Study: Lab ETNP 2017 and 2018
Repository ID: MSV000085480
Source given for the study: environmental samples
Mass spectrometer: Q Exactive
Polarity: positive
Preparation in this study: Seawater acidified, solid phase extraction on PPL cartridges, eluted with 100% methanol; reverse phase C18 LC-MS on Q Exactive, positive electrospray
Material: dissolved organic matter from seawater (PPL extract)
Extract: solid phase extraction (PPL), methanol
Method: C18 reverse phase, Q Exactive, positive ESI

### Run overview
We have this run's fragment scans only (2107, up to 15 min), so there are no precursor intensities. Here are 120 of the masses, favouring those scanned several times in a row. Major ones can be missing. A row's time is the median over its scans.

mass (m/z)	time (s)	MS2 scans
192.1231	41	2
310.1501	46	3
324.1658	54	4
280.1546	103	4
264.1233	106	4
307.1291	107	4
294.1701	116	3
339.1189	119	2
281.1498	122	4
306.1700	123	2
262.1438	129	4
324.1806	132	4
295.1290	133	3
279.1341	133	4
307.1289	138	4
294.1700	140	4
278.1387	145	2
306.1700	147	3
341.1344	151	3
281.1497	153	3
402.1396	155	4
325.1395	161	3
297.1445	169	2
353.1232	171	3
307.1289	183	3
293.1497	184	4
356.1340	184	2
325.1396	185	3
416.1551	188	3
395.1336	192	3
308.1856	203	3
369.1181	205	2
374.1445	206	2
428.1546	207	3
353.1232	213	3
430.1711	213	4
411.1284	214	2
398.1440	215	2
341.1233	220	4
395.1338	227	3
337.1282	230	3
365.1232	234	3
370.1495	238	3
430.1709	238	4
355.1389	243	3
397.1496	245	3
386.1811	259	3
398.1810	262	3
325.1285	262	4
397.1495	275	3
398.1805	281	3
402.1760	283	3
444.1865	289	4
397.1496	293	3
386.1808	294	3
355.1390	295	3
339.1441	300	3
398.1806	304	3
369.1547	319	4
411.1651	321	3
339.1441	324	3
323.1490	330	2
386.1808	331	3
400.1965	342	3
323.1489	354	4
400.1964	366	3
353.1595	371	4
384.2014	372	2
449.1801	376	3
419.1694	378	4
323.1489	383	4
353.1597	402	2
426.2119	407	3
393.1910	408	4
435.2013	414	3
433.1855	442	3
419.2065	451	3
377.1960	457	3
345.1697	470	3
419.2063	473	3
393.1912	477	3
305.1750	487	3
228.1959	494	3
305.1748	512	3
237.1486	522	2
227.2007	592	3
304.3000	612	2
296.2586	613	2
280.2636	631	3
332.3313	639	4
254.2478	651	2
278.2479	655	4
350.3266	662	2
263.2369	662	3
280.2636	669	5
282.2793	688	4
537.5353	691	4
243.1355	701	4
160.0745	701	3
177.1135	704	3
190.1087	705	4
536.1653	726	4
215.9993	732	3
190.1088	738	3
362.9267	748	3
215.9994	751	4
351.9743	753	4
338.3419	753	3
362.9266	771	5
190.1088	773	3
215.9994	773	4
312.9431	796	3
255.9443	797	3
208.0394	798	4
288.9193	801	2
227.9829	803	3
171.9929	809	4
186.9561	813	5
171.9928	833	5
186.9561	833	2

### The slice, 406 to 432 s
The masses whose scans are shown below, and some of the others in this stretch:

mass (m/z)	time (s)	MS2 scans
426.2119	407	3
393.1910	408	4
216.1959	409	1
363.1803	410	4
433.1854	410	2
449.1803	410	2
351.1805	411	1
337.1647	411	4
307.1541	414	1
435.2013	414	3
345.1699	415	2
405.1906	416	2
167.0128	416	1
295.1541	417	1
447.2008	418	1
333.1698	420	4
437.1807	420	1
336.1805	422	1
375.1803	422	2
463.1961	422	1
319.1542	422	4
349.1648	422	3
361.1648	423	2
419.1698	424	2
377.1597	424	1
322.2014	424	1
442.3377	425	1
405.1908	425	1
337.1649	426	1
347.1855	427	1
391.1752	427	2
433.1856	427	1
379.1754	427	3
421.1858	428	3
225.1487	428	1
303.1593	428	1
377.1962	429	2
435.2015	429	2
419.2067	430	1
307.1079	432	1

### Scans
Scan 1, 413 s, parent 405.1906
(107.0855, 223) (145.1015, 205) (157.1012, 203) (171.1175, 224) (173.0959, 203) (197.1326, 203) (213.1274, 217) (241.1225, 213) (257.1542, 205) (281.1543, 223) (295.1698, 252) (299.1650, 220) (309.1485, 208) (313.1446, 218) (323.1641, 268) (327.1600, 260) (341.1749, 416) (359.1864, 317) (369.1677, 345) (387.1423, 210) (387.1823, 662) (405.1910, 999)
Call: C22H29O7+; most likely C22H28O7 as [M+H]+. No structure assigned.
Fragment ions:
  107.0855: C8H11+
  145.1015: C11H13+
  157.1012: C12H13+
  171.1175: C13H15+
  173.0959: C12H13O+
  197.1326: C15H17+
  213.1274: C15H17O+ loss of C7H12O6
  241.1225: C16H17O2+ loss of C6H12O5
  257.1542: C17H21O2+ loss of C5H8O5
  281.1543: C19H21O2+ loss of C3H8O5
  295.1698: C20H23O2+ loss of C2H6O5
  299.1650: C19H23O3+ loss of C3H6O4
  309.1485: C20H21O3+
  313.1446: C19H21O4+ loss of C3H8O3
  323.1641: C21H23O3+
  327.1600: C20H23O4+ loss of C2H6O3
  341.1749: C21H25O4+ loss of CH2O2 + H2O
  359.1864: C21H27O5+ loss of CH2O2
  405.1910: C22H29O7+ (precursor)

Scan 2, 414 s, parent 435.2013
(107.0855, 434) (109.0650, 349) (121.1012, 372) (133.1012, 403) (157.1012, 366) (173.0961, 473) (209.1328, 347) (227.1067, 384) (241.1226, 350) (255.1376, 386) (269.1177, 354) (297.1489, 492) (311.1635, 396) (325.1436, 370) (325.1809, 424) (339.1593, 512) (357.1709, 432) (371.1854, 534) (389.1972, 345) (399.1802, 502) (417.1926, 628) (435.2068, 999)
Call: C23H31O8+; most likely C23H30O8 as [M+H]+. No structure assigned.
Fragment ions:
  107.0855: C8H11+
  109.0650: C7H9O+
  121.1012: C9H13+
  133.1012: C10H13+
  157.1012: C12H13+
  173.0961: C12H13O+
  209.1328: C16H17+
  227.1067: C15H15O2+
  241.1226: C16H17O2+ loss of C7H14O6
  255.1376: C17H19O2+ loss of C6H12O6
  269.1177: C17H17O3+ loss of C6H14O5
  297.1489: C19H21O3+ loss of C4H10O5
  311.1635: C20H23O3+ loss of C3H8O5
  325.1436: C20H21O4+
  325.1809: C21H25O3+ loss of C2H6O5
  339.1593: C21H23O4+
  357.1709: C21H25O5+ loss of C2H6O3
  371.1854: C22H27O5+ loss of CH2O2 + H2O
  389.1972: C22H29O6+ loss of CH2O2
  399.1802: C23H27O6+ loss of 2 H2O
  435.2068: C23H31O8+ (precursor)

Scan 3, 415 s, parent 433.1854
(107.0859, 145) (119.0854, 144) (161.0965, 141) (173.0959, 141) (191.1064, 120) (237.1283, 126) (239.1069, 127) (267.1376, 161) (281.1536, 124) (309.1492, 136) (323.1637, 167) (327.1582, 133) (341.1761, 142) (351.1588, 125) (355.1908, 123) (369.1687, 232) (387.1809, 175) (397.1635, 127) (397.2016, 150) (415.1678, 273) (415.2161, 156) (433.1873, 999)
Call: C23H29O8+; most likely C23H28O8 as [M+H]+. No structure assigned.
Fragment ions:
  107.0859: C8H11+
  119.0854: C9H11+
  161.0965: C11H13O+
  173.0959: C12H13O+
  191.1064: C12H15O2+
  237.1283: C17H17O+ loss of C6H12O7
  239.1069: C16H15O2+ loss of C7H14O6
  267.1376: C18H19O2+ loss of C5H10O6
  281.1536: C19H21O2+ loss of C4H8O6
  309.1492: C20H21O3+ loss of C3H8O5
  323.1637: C21H23O3+ loss of C2H6O5
  351.1588: C22H23O4+
  355.1908: C22H27O4+ loss of CH2O4
  387.1809: C22H27O6+ loss of CH2O2
  433.1873: C23H29O8+ (precursor)

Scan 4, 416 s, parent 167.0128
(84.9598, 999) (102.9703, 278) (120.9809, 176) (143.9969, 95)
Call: Reads as inorganic or metal-containing ion.

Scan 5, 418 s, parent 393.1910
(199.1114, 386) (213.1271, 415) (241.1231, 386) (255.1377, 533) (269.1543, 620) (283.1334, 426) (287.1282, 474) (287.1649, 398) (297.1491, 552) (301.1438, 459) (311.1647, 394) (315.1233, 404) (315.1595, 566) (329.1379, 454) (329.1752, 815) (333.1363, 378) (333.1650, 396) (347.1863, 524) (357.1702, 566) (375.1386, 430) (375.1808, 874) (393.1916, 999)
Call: C21H29O7+; most likely C21H28O7 as [M+H]+. No structure assigned.
Fragment ions:
  199.1114: C14H15O+ loss of C7H14O6
  213.1271: C15H17O+ loss of C6H12O6
  241.1231: C16H17O2+ loss of C5H12O5
  255.1377: C17H19O2+ loss of C4H10O5
  269.1543: C18H21O2+ loss of C3H8O5
  283.1334: C18H19O3+
  287.1282: C17H19O4+ loss of C4H10O3
  287.1649: C18H23O3+ loss of C3H6O4
  297.1491: C19H21O3+
  301.1438: C18H21O4+ loss of C3H8O3
  311.1647: C20H23O3+
  315.1233: C18H19O5+
  315.1595: C19H23O4+ loss of C2H6O3
  329.1379: C19H21O5+
  329.1752: C20H25O4+ loss of CH2O2 + H2O
  347.1863: C20H27O5+ loss of CH2O2
  357.1702: C21H25O5+ loss of 2 H2O
  375.1808: C21H27O6+ loss of H2O
  393.1916: C21H29O7+ (precursor)

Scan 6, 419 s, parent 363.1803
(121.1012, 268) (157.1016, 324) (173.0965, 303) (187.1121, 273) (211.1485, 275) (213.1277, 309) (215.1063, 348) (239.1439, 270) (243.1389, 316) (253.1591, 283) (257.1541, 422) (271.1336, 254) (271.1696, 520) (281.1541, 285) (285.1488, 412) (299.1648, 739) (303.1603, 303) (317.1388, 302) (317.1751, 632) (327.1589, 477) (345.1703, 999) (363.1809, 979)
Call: C20H27O6+; most likely C20H26O6 as [M+H]+. No structure assigned.
Fragment ions:
  121.1012: C9H13+
  157.1016: C12H13+
  173.0965: C12H13O+ loss of C8H14O5
  187.1121: C13H15O+ loss of C7H12O5
  211.1485: C16H19+ loss of C4H8O6
  213.1277: C15H17O+ loss of C5H10O5
  215.1063: C14H15O2+ loss of C6H12O4
  239.1439: C17H19O+ loss of C3H8O5
  243.1389: C16H19O2+ loss of C4H8O4
  253.1591: C18H21O+ loss of C2H6O5
  257.1541: C17H21O2+ loss of C3H6O4
  271.1336: C17H19O3+ loss of C3H8O3
  271.1696: C18H23O2+ loss of C2H4O4
  281.1541: C19H21O2+
  285.1488: C18H21O3+ loss of C2H6O3
  299.1648: C19H23O3+ loss of CH2O2 + H2O
  303.1603: C18H23O4+ loss of C2H4O2
  317.1388: C18H21O5+ loss of C2H6O
  317.1751: C19H25O4+ loss of CH2O2
  327.1589: C20H23O4+ loss of 2 H2O
  345.1703: C20H25O5+ loss of H2O
  363.1809: C20H27O6+ (precursor)

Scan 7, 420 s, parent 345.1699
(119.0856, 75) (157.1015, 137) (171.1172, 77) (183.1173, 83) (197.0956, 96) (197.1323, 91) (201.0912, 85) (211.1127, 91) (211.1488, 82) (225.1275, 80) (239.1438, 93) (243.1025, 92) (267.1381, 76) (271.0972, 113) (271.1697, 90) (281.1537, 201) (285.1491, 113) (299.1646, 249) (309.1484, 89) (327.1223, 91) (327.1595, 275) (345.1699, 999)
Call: Composition C20H25O5+; not identified further.
Fragment ions:
  119.0856: C9H11+
  157.1015: C12H13+ loss of C8H12O5
  171.1172: C13H15+ loss of C7H10O5
  183.1173: C14H15+ loss of C6H10O5
  197.0956: C14H13O+ loss of C6H12O4
  197.1323: C15H17+ loss of C5H8O5
  201.0912: C13H13O2+ loss of C7H12O3
  211.1127: C15H15O+ loss of C5H10O4
  211.1488: C16H19+ loss of C4H6O5
  225.1275: C16H17O+ loss of C4H8O4
  239.1438: C17H19O+ loss of C3H6O4
  243.1025: C15H15O3+ loss of C5H10O2
  267.1381: C18H19O2+ loss of C2H6O3
  271.0972: C16H15O4+ loss of C4H10O
  271.1697: C18H23O2+ loss of C2H2O3
  281.1537: C19H21O2+ loss of CH2O2 + H2O
  285.1491: C18H21O3+ loss of C2H4O2
  299.1646: C19H23O3+ loss of CH2O2
  309.1484: C20H21O3+ loss of 2 H2O
  327.1595: C20H23O4+ loss of H2O
  345.1699: C20H25O5+ (precursor)

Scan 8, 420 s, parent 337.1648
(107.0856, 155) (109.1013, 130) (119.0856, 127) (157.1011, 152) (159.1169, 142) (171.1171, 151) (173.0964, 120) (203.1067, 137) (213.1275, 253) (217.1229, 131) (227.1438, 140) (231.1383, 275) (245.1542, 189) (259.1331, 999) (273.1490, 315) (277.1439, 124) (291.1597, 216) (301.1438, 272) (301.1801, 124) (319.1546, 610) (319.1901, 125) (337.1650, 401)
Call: C18H25O6+; most likely C18H24O6 as [M+H]+. No structure assigned.
Fragment ions:
  107.0856: C8H11+
  109.1013: C8H13+
  119.0856: C9H11+
  157.1011: C12H13+ loss of C6H12O6
  159.1169: C12H15+ loss of C6H10O6
  171.1171: C13H15+ loss of C5H10O6
  173.0964: C12H13O+ loss of C6H12O5
  203.1067: C13H15O2+ loss of C5H10O4
  213.1275: C15H17O+ loss of C3H8O5
  217.1229: C14H17O2+ loss of C4H8O4
  227.1438: C16H19O+ loss of C2H6O5
  231.1383: C15H19O2+ loss of C3H6O4
  245.1542: C16H21O2+ loss of C2H4O4
  259.1331: C16H19O3+ loss of C2H6O3
  273.1490: C17H21O3+ loss of CH2O2 + H2O
  277.1439: C16H21O4+ loss of C2H4O2
  291.1597: C17H23O4+ loss of CH2O2
  301.1438: C18H21O4+ loss of 2 H2O
  319.1546: C18H23O5+ loss of H2O
  337.1650: C18H25O6+ (precursor)

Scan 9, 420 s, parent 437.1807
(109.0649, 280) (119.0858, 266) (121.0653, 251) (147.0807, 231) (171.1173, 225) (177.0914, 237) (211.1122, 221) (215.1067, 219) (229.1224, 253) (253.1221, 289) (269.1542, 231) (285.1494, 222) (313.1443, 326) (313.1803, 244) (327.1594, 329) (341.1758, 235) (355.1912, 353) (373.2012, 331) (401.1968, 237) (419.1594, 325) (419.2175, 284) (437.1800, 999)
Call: Best ion formula, uncertain: C22H29O9+.
Fragment ions:
  109.0649: C7H9O+
  119.0858: C9H11+
  121.0653: C8H9O+
  147.0807: C10H11O+
  171.1173: C13H15+
  177.0914: C11H13O2+
  211.1122: C15H15O+
  215.1067: C14H15O2+
  229.1224: C15H17O2+
  253.1221: C17H17O2+ loss of C5H12O7
  269.1542: C18H21O2+ loss of C4H8O7
  285.1494: C18H21O3+ loss of C4H8O6
  313.1443: C19H21O4+ loss of C3H8O5
  313.1803: C20H25O3+ loss of C2H4O6
  327.1594: C20H23O4+ loss of C2H6O5
  341.1758: C21H25O4+ loss of CH4O5
  437.1800: C22H29O9+ (precursor)

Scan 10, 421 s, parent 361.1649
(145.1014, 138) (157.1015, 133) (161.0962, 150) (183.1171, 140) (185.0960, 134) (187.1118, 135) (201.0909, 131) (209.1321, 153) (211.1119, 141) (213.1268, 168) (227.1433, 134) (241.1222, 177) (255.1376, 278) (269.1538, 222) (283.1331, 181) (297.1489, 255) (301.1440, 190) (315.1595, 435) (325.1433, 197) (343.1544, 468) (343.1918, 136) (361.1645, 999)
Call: Composition C20H25O6+; not identified further.
Fragment ions:
  145.1014: C11H13+
  157.1015: C12H13+
  161.0962: C11H13O+
  183.1171: C14H15+ loss of C6H10O6
  185.0960: C13H13O+ loss of C7H12O5
  187.1118: C13H15O+ loss of C7H10O5
  201.0909: C13H13O2+ loss of C7H12O4
  209.1321: C16H17+ loss of C4H8O6
  211.1119: C15H15O+ loss of C5H10O5
  213.1268: C15H17O+ loss of C5H8O5
  227.1433: C16H19O+ loss of C4H6O5
  241.1222: C16H17O2+ loss of C4H8O4
  255.1376: C17H19O2+ loss of C3H6O4
  269.1538: C18H21O2+ loss of C2H4O4
  283.1331: C18H19O3+ loss of C2H6O3
  297.1489: C19H21O3+ loss of CH2O2 + H2O
  301.1440: C18H21O4+ loss of C2H4O2
  315.1595: C19H23O4+ loss of CH2O2
  325.1433: C20H21O4+ loss of 2 H2O
  343.1544: C20H23O5+ loss of H2O
  361.1645: C20H25O6+ (precursor)

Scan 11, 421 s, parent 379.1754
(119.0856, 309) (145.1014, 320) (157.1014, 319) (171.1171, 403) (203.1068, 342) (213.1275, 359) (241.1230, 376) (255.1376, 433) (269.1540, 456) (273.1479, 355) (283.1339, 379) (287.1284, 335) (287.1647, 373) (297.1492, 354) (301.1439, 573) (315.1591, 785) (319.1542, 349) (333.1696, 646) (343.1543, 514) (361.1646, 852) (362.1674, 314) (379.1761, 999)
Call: C20H27O7+; most likely C20H26O7 as [M+H]+. No structure assigned.
Fragment ions:
  119.0856: C9H11+
  145.1014: C11H13+
  157.1014: C12H13+
  171.1171: C13H15+
  203.1068: C13H15O2+ loss of C7H12O5
  213.1275: C15H17O+ loss of C5H10O6
  241.1230: C16H17O2+ loss of C4H10O5
  255.1376: C17H19O2+ loss of C3H8O5
  269.1540: C18H21O2+ loss of C2H6O5
  273.1479: C17H21O3+ loss of C3H6O4
  283.1339: C18H19O3+
  287.1284: C17H19O4+ loss of C3H8O3
  287.1647: C18H23O3+ loss of C2H4O4
  297.1492: C19H21O3+
  301.1439: C18H21O4+ loss of C2H6O3
  315.1591: C19H23O4+ loss of CH2O2 + H2O
  319.1542: C18H23O5+ loss of C2H4O2
  333.1696: C19H25O5+ loss of CH2O2
  343.1543: C20H23O5+ loss of 2 H2O
  361.1646: C20H25O6+ loss of H2O
  379.1761: C20H27O7+ (precursor)

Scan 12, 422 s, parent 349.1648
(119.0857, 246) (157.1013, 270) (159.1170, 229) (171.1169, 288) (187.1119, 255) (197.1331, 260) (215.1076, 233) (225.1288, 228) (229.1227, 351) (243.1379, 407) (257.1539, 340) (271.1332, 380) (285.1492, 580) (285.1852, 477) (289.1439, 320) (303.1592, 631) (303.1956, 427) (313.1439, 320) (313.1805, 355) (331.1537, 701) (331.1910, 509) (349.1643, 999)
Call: C19H25O6+; most likely C19H24O6 as [M+H]+. No structure assigned.
Fragment ions:
  119.0857: C9H11+
  157.1013: C12H13+ loss of C7H12O6
  159.1170: C12H15+ loss of C7H10O6
  171.1169: C13H15+ loss of C6H10O6
  187.1119: C13H15O+ loss of C6H10O5
  197.1331: C15H17+ loss of C4H8O6
  215.1076: C14H15O2+ loss of C5H10O4
  229.1227: C15H17O2+ loss of C4H8O4
  243.1379: C16H19O2+ loss of C3H6O4
  257.1539: C17H21O2+ loss of C2H4O4
  271.1332: C17H19O3+ loss of C2H6O3
  285.1492: C18H21O3+ loss of CH2O2 + H2O
  289.1439: C17H21O4+ loss of C2H4O2
  303.1592: C18H23O4+ loss of CH2O2
  313.1439: C19H21O4+ loss of 2 H2O
  331.1537: C19H23O5+ loss of H2O
  349.1643: C19H25O6+ (precursor)

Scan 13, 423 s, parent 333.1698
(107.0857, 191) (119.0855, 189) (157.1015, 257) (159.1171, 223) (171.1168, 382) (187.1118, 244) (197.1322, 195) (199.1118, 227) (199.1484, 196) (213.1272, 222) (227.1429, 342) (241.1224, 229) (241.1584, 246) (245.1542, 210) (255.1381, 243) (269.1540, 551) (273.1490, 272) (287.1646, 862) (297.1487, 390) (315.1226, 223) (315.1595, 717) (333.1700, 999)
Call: Composition C19H25O5+; not identified further.
Fragment ions:
  107.0857: C8H11+
  119.0855: C9H11+
  157.1015: C12H13+ loss of C7H12O5
  159.1171: C12H15+ loss of C7H10O5
  171.1168: C13H15+ loss of C6H10O5
  187.1118: C13H15O+ loss of C6H10O4
  197.1322: C15H17+ loss of C4H8O5
  199.1118: C14H15O+ loss of C5H10O4
  199.1484: C15H19+ loss of C4H6O5
  213.1272: C15H17O+ loss of C4H8O4
  227.1429: C16H19O+ loss of C3H6O4
  241.1224: C16H17O2+ loss of C3H8O3
  241.1584: C17H21O+ loss of C2H4O4
  245.1542: C16H21O2+ loss of C3H4O3
  255.1381: C17H19O2+ loss of C2H6O3
  269.1540: C18H21O2+ loss of CH2O2 + H2O
  273.1490: C17H21O3+ loss of C2H4O2
  287.1646: C18H23O3+ loss of CH2O2
  297.1487: C19H21O3+ loss of 2 H2O
  315.1595: C19H23O4+ loss of H2O
  333.1700: C19H25O5+ (precursor)

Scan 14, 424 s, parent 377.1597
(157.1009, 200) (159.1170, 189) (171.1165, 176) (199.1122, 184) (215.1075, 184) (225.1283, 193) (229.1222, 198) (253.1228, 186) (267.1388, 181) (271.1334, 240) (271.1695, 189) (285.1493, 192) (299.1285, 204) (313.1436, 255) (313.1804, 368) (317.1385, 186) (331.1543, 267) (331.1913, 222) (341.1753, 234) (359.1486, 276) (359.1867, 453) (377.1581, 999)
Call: C20H25O7+; most likely C20H24O7 as [M+H]+. No structure assigned.
Fragment ions:
  157.1009: C12H13+
  159.1170: C12H15+
  171.1165: C13H15+
  199.1122: C14H15O+ loss of C6H10O6
  215.1075: C14H15O2+ loss of C6H10O5
  225.1283: C16H17O+ loss of C4H8O6
  229.1222: C15H17O2+ loss of C5H8O5
  253.1228: C17H17O2+ loss of C3H8O5
  267.1388: C18H19O2+ loss of C2H6O5
  271.1334: C17H19O3+ loss of C3H6O4
  271.1695: C18H23O2+ loss of C2H2O5
  285.1493: C18H21O3+ loss of C2H4O4
  299.1285: C18H19O4+ loss of C2H6O3
  313.1436: C19H21O4+ loss of CH2O2 + H2O
  317.1385: C18H21O5+ loss of C2H4O2
  331.1543: C19H23O5+ loss of CH2O2
  359.1486: C20H23O6+ loss of H2O
  377.1581: C20H25O7+ (precursor)

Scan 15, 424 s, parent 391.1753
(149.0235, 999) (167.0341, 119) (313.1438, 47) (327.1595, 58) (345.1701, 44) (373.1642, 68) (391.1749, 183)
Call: Composition C21H27O7+; not identified further.
Fragment ions:
  149.0235: C8H5O3+
  167.0341: C8H7O4+
  313.1438: C19H21O4+ loss of C2H6O3
  327.1595: C20H23O4+ loss of CH2O2 + H2O
  345.1701: C20H25O5+ loss of CH2O2
  373.1642: C21H25O6+ loss of H2O
  391.1749: C21H27O7+ (precursor)

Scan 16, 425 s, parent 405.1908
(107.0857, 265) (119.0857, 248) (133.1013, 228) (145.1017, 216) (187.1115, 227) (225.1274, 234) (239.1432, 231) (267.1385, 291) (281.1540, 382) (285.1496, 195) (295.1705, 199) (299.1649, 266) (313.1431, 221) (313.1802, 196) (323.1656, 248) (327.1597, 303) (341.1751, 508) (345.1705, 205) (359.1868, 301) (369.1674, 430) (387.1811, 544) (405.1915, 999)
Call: C22H29O7+; most likely C22H28O7 as [M+H]+. No structure assigned.
Fragment ions:
  107.0857: C8H11+
  119.0857: C9H11+
  133.1013: C10H13+
  145.1017: C11H13+
  187.1115: C13H15O+
  225.1274: C16H17O+ loss of C6H12O6
  239.1432: C17H19O+ loss of C5H10O6
  267.1385: C18H19O2+ loss of C4H10O5
  281.1540: C19H21O2+ loss of C3H8O5
  285.1496: C18H21O3+ loss of C4H8O4
  295.1705: C20H23O2+ loss of C2H6O5
  299.1649: C19H23O3+ loss of C3H6O4
  313.1431: C19H21O4+ loss of C3H8O3
  313.1802: C20H25O3+ loss of C2H4O4
  327.1597: C20H23O4+ loss of C2H6O3
  341.1751: C21H25O4+ loss of CH2O2 + H2O
  345.1705: C20H25O5+ loss of C2H4O2
  387.1811: C22H27O6+ loss of H2O
  405.1915: C22H29O7+ (precursor)

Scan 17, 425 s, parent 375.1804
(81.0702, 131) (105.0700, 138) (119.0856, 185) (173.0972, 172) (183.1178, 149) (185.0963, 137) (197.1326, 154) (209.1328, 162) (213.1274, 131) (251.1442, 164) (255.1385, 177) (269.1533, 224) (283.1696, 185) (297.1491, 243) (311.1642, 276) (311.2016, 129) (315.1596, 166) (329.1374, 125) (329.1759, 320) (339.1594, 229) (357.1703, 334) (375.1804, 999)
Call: Composition C21H27O6+; not identified further.
Fragment ions:
  81.0702: C6H9+
  105.0700: C8H9+
  119.0856: C9H11+
  173.0972: C12H13O+
  183.1178: C14H15+ loss of C7H12O6
  185.0963: C13H13O+ loss of C8H14O5
  197.1326: C15H17+ loss of C6H10O6
  209.1328: C16H17+ loss of C5H10O6
  213.1274: C15H17O+ loss of C6H10O5
  251.1442: C18H19O+ loss of C3H8O5
  255.1385: C17H19O2+ loss of C4H8O4
  269.1533: C18H21O2+ loss of C3H6O4
  283.1696: C19H23O2+ loss of C2H4O4
  297.1491: C19H21O3+ loss of C2H6O3
  311.1642: C20H23O3+ loss of CH2O2 + H2O
  315.1596: C19H23O4+ loss of C2H4O2
  329.1759: C20H25O4+ loss of CH2O2
  339.1594: C21H23O4+ loss of 2 H2O
  357.1703: C21H25O5+ loss of H2O
  375.1804: C21H27O6+ (precursor)

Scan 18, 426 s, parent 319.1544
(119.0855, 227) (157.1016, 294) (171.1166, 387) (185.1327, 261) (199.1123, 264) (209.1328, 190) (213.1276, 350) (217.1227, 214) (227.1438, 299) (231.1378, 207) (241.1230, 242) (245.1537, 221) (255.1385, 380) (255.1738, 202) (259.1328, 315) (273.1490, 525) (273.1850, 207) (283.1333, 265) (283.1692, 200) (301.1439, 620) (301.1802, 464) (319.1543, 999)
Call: Composition C18H23O5+; not identified further.
Fragment ions:
  119.0855: C9H11+
  157.1016: C12H13+ loss of C6H10O5
  171.1166: C13H15+ loss of C5H8O5
  185.1327: C14H17+ loss of C4H6O5
  199.1123: C14H15O+ loss of C4H8O4
  209.1328: C16H17+ loss of C2H6O5
  213.1276: C15H17O+ loss of C3H6O4
  217.1227: C14H17O2+ loss of C4H6O3
  227.1438: C16H19O+ loss of C2H4O4
  231.1378: C15H19O2+ loss of C3H4O3
  241.1230: C16H17O2+ loss of C2H6O3
  245.1537: C16H21O2+ loss of C2H2O3
  255.1385: C17H19O2+ loss of CH2O2 + H2O
  259.1328: C16H19O3+ loss of C2H4O2
  273.1490: C17H21O3+ loss of CH2O2
  283.1333: C18H19O3+ loss of 2 H2O
  301.1439: C18H21O4+ loss of H2O
  319.1543: C18H23O5+ (precursor)

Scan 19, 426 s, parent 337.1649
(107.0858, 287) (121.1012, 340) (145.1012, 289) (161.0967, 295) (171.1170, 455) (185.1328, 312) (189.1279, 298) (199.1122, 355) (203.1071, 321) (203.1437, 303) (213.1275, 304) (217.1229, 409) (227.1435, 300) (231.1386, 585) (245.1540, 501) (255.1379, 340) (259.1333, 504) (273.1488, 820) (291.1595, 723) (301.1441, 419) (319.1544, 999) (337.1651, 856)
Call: C18H25O6+; most likely C18H24O6 as [M+H]+. No structure assigned.
Fragment ions:
  107.0858: C8H11+
  121.1012: C9H13+
  145.1012: C11H13+ loss of C7H12O6
  161.0967: C11H13O+ loss of C7H12O5
  171.1170: C13H15+ loss of C5H10O6
  185.1328: C14H17+ loss of C4H8O6
  189.1279: C13H17O+ loss of C5H8O5
  199.1122: C14H15O+ loss of C4H10O5
  203.1071: C13H15O2+ loss of C5H10O4
  203.1437: C14H19O+ loss of C4H6O5
  213.1275: C15H17O+ loss of C3H8O5
  217.1229: C14H17O2+ loss of C4H8O4
  227.1435: C16H19O+ loss of C2H6O5
  231.1386: C15H19O2+ loss of C3H6O4
  245.1540: C16H21O2+ loss of C2H4O4
  255.1379: C17H19O2+
  259.1333: C16H19O3+ loss of C2H6O3
  273.1488: C17H21O3+ loss of CH2O2 + H2O
  291.1595: C17H23O4+ loss of CH2O2
  301.1441: C18H21O4+ loss of 2 H2O
  319.1544: C18H23O5+ loss of H2O
  337.1651: C18H25O6+ (precursor)

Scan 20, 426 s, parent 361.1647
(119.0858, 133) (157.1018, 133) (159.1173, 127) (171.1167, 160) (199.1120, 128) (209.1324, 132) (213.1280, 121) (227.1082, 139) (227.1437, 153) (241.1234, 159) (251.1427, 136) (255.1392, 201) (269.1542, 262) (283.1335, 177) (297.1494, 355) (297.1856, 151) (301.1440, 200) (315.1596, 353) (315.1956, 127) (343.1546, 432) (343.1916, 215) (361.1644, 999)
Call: Composition C20H25O6+; not identified further.
Fragment ions:
  119.0858: C9H11+
  157.1018: C12H13+
  159.1173: C12H15+
  171.1167: C13H15+ loss of C7H10O6
  199.1120: C14H15O+ loss of C6H10O5
  209.1324: C16H17+ loss of C4H8O6
  213.1280: C15H17O+ loss of C5H8O5
  227.1437: C16H19O+ loss of C4H6O5
  241.1234: C16H17O2+ loss of C4H8O4
  251.1427: C18H19O+ loss of C2H6O5
  255.1392: C17H19O2+ loss of C3H6O4
  269.1542: C18H21O2+ loss of C2H4O4
  283.1335: C18H19O3+ loss of C2H6O3
  297.1494: C19H21O3+ loss of CH2O2 + H2O
  301.1440: C18H21O4+ loss of C2H4O2
  315.1596: C19H23O4+ loss of CH2O2
  343.1546: C20H23O5+ loss of H2O
  361.1644: C20H25O6+ (precursor)

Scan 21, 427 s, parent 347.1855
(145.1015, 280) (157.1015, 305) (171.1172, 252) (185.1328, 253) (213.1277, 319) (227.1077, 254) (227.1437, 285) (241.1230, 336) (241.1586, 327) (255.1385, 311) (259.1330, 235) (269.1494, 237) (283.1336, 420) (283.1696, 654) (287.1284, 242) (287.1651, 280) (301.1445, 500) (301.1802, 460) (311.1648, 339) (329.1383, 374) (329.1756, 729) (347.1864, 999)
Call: Composition C20H27O5+; not identified further.
Fragment ions:
  145.1015: C11H13+
  157.1015: C12H13+ loss of C8H14O5
  171.1172: C13H15+ loss of C7H12O5
  185.1328: C14H17+ loss of C6H10O5
  213.1277: C15H17O+ loss of C5H10O4
  227.1077: C15H15O2+ loss of C5H12O3
  227.1437: C16H19O+ loss of C4H8O4
  241.1230: C16H17O2+ loss of C4H10O3
  241.1586: C17H21O+ loss of C3H6O4
  255.1385: C17H19O2+ loss of C3H8O3
  259.1330: C16H19O3+ loss of C4H8O2
  283.1336: C18H19O3+
  283.1696: C19H23O2+ loss of CH2O2 + H2O
  287.1284: C17H19O4+ loss of C3H8O
  287.1651: C18H23O3+ loss of C2H4O2
  301.1445: C18H21O4+ loss of C2H6O
  301.1802: C19H25O3+ loss of CH2O2
  311.1648: C20H23O3+ loss of 2 H2O
  329.1756: C20H25O4+ loss of H2O
  347.1864: C20H27O5+ (precursor)

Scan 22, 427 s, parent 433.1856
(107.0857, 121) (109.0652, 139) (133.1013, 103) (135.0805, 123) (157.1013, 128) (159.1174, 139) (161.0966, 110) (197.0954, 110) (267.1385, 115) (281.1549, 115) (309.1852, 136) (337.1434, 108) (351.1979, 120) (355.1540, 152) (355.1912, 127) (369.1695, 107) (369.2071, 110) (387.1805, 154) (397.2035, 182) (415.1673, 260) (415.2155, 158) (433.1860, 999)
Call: C23H29O8+; most likely C23H28O8 as [M+H]+. No structure assigned. A better scan would help confirm this.
Fragment ions:
  107.0857: C8H11+
  109.0652: C7H9O+
  133.1013: C10H13+
  135.0805: C9H11O+
  157.1013: C12H13+
  159.1174: C12H15+
  161.0966: C11H13O+
  197.0954: C14H13O+
  267.1385: C18H19O2+ loss of C5H10O6
  309.1852: C21H25O2+ loss of C2H4O6
  337.1434: C21H21O4+
  355.1540: C21H23O5+ loss of C2H6O3
  355.1912: C22H27O4+ loss of CH2O4
  369.1695: C22H25O5+ loss of CH2O2 + H2O
  387.1805: C22H27O6+ loss of CH2O2
  433.1860: C23H29O8+ (precursor)

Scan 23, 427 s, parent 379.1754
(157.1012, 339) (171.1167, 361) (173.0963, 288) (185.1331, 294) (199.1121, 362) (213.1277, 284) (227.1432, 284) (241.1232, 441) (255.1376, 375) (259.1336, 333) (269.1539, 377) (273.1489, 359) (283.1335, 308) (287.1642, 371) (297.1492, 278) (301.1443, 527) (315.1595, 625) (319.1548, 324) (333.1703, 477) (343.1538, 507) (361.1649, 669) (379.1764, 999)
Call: C20H27O7+; most likely C20H26O7 as [M+H]+. No structure assigned.
Fragment ions:
  157.1012: C12H13+
  171.1167: C13H15+
  173.0963: C12H13O+
  185.1331: C14H17+ loss of C6H10O7
  199.1121: C14H15O+ loss of C6H12O6
  213.1277: C15H17O+ loss of C5H10O6
  227.1432: C16H19O+ loss of C4H8O6
  241.1232: C16H17O2+ loss of C4H10O5
  255.1376: C17H19O2+ loss of C3H8O5
  259.1336: C16H19O3+ loss of C4H8O4
  269.1539: C18H21O2+ loss of C2H6O5
  273.1489: C17H21O3+ loss of C3H6O4
  283.1335: C18H19O3+
  287.1642: C18H23O3+ loss of C2H4O4
  297.1492: C19H21O3+
  301.1443: C18H21O4+ loss of C2H6O3
  315.1595: C19H23O4+ loss of CH2O2 + H2O
  319.1548: C18H23O5+ loss of C2H4O2
  333.1703: C19H25O5+ loss of CH2O2
  343.1538: C20H23O5+ loss of 2 H2O
  361.1649: C20H25O6+ loss of H2O
  379.1764: C20H27O7+ (precursor)

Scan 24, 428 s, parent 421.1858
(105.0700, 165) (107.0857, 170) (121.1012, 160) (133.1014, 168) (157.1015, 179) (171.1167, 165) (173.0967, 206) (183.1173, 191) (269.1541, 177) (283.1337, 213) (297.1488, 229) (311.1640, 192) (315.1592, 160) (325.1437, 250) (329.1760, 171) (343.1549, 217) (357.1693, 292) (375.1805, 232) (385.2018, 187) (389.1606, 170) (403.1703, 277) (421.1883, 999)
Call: C22H29O8+; most likely C22H28O8 as [M+H]+. No structure assigned.
Chance of each structure for C22H28O8 [M+H]+:
  CC1CC12C(=O)C1=C(C(=O)C2O)C2(C)CCCC(C)(CC(=O)O)C2C(O)C1OC=O: 0.10
  other: 0.90
Fragment ions:
  105.0700: C8H9+
  107.0857: C8H11+
  121.1012: C9H13+
  133.1014: C10H13+
  157.1015: C12H13+
  171.1167: C13H15+
  173.0967: C12H13O+
  183.1173: C14H15+
  269.1541: C18H21O2+ loss of C4H8O6
  283.1337: C18H19O3+ loss of C4H10O5
  297.1488: C19H21O3+ loss of C3H8O5
  311.1640: C20H23O3+ loss of C2H6O5
  315.1592: C19H23O4+ loss of C3H6O4
  325.1437: C20H21O4+
  329.1760: C20H25O4+ loss of C2H4O4
  343.1549: C20H23O5+ loss of C2H6O3
  357.1693: C21H25O5+ loss of CH2O2 + H2O
  375.1805: C21H27O6+ loss of CH2O2
  389.1606: C21H25O7+ loss of CH4O
  421.1883: C22H29O8+ (precursor)

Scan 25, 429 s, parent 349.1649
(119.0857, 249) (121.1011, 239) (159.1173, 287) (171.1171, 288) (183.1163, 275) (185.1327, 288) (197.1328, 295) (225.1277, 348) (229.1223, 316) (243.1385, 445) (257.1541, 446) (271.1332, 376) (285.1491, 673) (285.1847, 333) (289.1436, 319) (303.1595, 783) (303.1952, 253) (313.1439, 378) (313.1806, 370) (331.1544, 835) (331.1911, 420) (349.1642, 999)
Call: C19H25O6+; most likely C19H24O6 as [M+H]+. No structure assigned.
Fragment ions:
  119.0857: C9H11+
  121.1011: C9H13+
  159.1173: C12H15+ loss of C7H10O6
  171.1171: C13H15+ loss of C6H10O6
  183.1163: C14H15+ loss of C5H10O6
  185.1327: C14H17+ loss of C5H8O6
  197.1328: C15H17+ loss of C4H8O6
  225.1277: C16H17O+ loss of C3H8O5
  229.1223: C15H17O2+ loss of C4H8O4
  243.1385: C16H19O2+ loss of C3H6O4
  257.1541: C17H21O2+ loss of C2H4O4
  271.1332: C17H19O3+ loss of C2H6O3
  285.1491: C18H21O3+ loss of CH2O2 + H2O
  289.1436: C17H21O4+ loss of C2H4O2
  303.1595: C18H23O4+ loss of CH2O2
  313.1439: C19H21O4+ loss of 2 H2O
  331.1544: C19H23O5+ loss of H2O
  349.1642: C19H25O6+ (precursor)

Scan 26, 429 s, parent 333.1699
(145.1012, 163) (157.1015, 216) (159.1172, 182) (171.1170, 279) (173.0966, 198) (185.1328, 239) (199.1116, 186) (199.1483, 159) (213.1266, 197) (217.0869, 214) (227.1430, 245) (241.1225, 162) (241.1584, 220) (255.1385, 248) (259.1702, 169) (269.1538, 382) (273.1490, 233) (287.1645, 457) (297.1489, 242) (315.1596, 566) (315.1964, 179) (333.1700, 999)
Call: Composition C19H25O5+; not identified further.
Fragment ions:
  145.1012: C11H13+ loss of C8H12O5
  157.1015: C12H13+ loss of C7H12O5
  159.1172: C12H15+ loss of C7H10O5
  171.1170: C13H15+ loss of C6H10O5
  173.0966: C12H13O+ loss of C7H12O4
  185.1328: C14H17+ loss of C5H8O5
  199.1116: C14H15O+ loss of C5H10O4
  199.1483: C15H19+ loss of C4H6O5
  217.0869: C13H13O3+ loss of C6H12O2
  227.1430: C16H19O+ loss of C3H6O4
  241.1225: C16H17O2+ loss of C3H8O3
  241.1584: C17H21O+ loss of C2H4O4
  255.1385: C17H19O2+ loss of C2H6O3
  259.1702: C17H23O2+ loss of C2H2O3
  269.1538: C18H21O2+ loss of CH2O2 + H2O
  273.1490: C17H21O3+ loss of C2H4O2
  287.1645: C18H23O3+ loss of CH2O2
  297.1489: C19H21O3+ loss of 2 H2O
  315.1596: C19H23O4+ loss of H2O
  333.1700: C19H25O5+ (precursor)

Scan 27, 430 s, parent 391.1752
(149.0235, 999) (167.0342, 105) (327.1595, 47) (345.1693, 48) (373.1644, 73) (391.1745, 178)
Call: C21H27O7+; most likely C21H26O7 as [M+H]+. No structure assigned.
Chance of each structure for C21H26O7 [M+H]+:
  Salvinorin B, COC(=O)C1CC(O)C(=O)C2C1(C)CCC1C(=O)OC(c3ccoc3)CC12C: 0.24
  C=C1CC23CC1(O)CCC2C12C=COC(O1)C(C)(C(=O)OC)C2C3C(=O)OC: 0.10
  CCOC(=O)C1CC(O)CC2C1C1CC3(OC(c4ccoc4)CC23C)C(=O)O1: 0.06
  other: 0.60
Fragment ions:
  149.0235: C8H5O3+
  167.0342: C8H7O4+
  327.1595: C20H23O4+ loss of CH2O2 + H2O
  345.1693: C20H25O5+ loss of CH2O2
  373.1644: C21H25O6+ loss of H2O
  391.1745: C21H27O7+ (precursor)

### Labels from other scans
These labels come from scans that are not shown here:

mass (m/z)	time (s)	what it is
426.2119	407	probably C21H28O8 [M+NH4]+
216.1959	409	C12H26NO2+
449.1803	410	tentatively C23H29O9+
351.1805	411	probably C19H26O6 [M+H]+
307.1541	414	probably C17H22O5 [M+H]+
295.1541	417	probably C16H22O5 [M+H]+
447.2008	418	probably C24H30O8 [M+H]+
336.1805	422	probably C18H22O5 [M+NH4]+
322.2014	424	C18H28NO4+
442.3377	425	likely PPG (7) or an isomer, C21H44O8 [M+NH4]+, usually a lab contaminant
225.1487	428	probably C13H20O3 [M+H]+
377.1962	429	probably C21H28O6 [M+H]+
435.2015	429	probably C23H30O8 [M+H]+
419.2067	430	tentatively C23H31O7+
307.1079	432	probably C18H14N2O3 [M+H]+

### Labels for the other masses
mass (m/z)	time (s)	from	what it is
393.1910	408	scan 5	probably C21H28O7 [M+H]+
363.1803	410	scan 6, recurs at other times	probably C20H26O6 [M+H]+ (perhaps background, or a peak's tail)
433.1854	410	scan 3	probably C23H28O8 [M+H]+
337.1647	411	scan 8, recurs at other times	probably C18H24O6 [M+H]+ (perhaps background, or a peak's tail)
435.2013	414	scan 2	probably C23H30O8 [M+H]+
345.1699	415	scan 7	C20H25O5+
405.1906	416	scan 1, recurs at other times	probably C22H28O7 [M+H]+ (perhaps background, or a peak's tail)
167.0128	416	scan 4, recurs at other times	probably an inorganic or metal-containing ion (perhaps background, or a peak's tail)
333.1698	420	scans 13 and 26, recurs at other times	C19H25O5+ (perhaps background, or a peak's tail)
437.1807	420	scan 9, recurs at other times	tentatively C22H29O9+ (perhaps background, or a peak's tail)
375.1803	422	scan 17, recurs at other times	C21H27O6+ (perhaps background, or a peak's tail)
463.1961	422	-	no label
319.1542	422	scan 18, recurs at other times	C18H23O5+ (perhaps background, or a peak's tail)
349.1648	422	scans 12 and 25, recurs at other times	probably C19H24O6 [M+H]+ (perhaps background, or a peak's tail)
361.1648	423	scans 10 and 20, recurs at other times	C20H25O6+ (perhaps background, or a peak's tail)
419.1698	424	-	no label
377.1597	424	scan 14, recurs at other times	probably C20H24O7 [M+H]+ (perhaps background, or a peak's tail)
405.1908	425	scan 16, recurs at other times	probably C22H28O7 [M+H]+ (perhaps background, or a peak's tail)
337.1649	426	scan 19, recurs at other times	probably C18H24O6 [M+H]+ (perhaps background, or a peak's tail)
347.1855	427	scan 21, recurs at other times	C20H27O5+ (perhaps background, or a peak's tail)
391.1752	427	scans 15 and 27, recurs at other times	probably C21H26O7 [M+H]+ (perhaps background, or a peak's tail)
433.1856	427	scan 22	probably C23H28O8 [M+H]+
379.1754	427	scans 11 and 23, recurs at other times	probably C20H26O7 [M+H]+ (perhaps background, or a peak's tail)
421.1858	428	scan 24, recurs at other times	probably C22H28O8 [M+H]+ (perhaps background, or a peak's tail)
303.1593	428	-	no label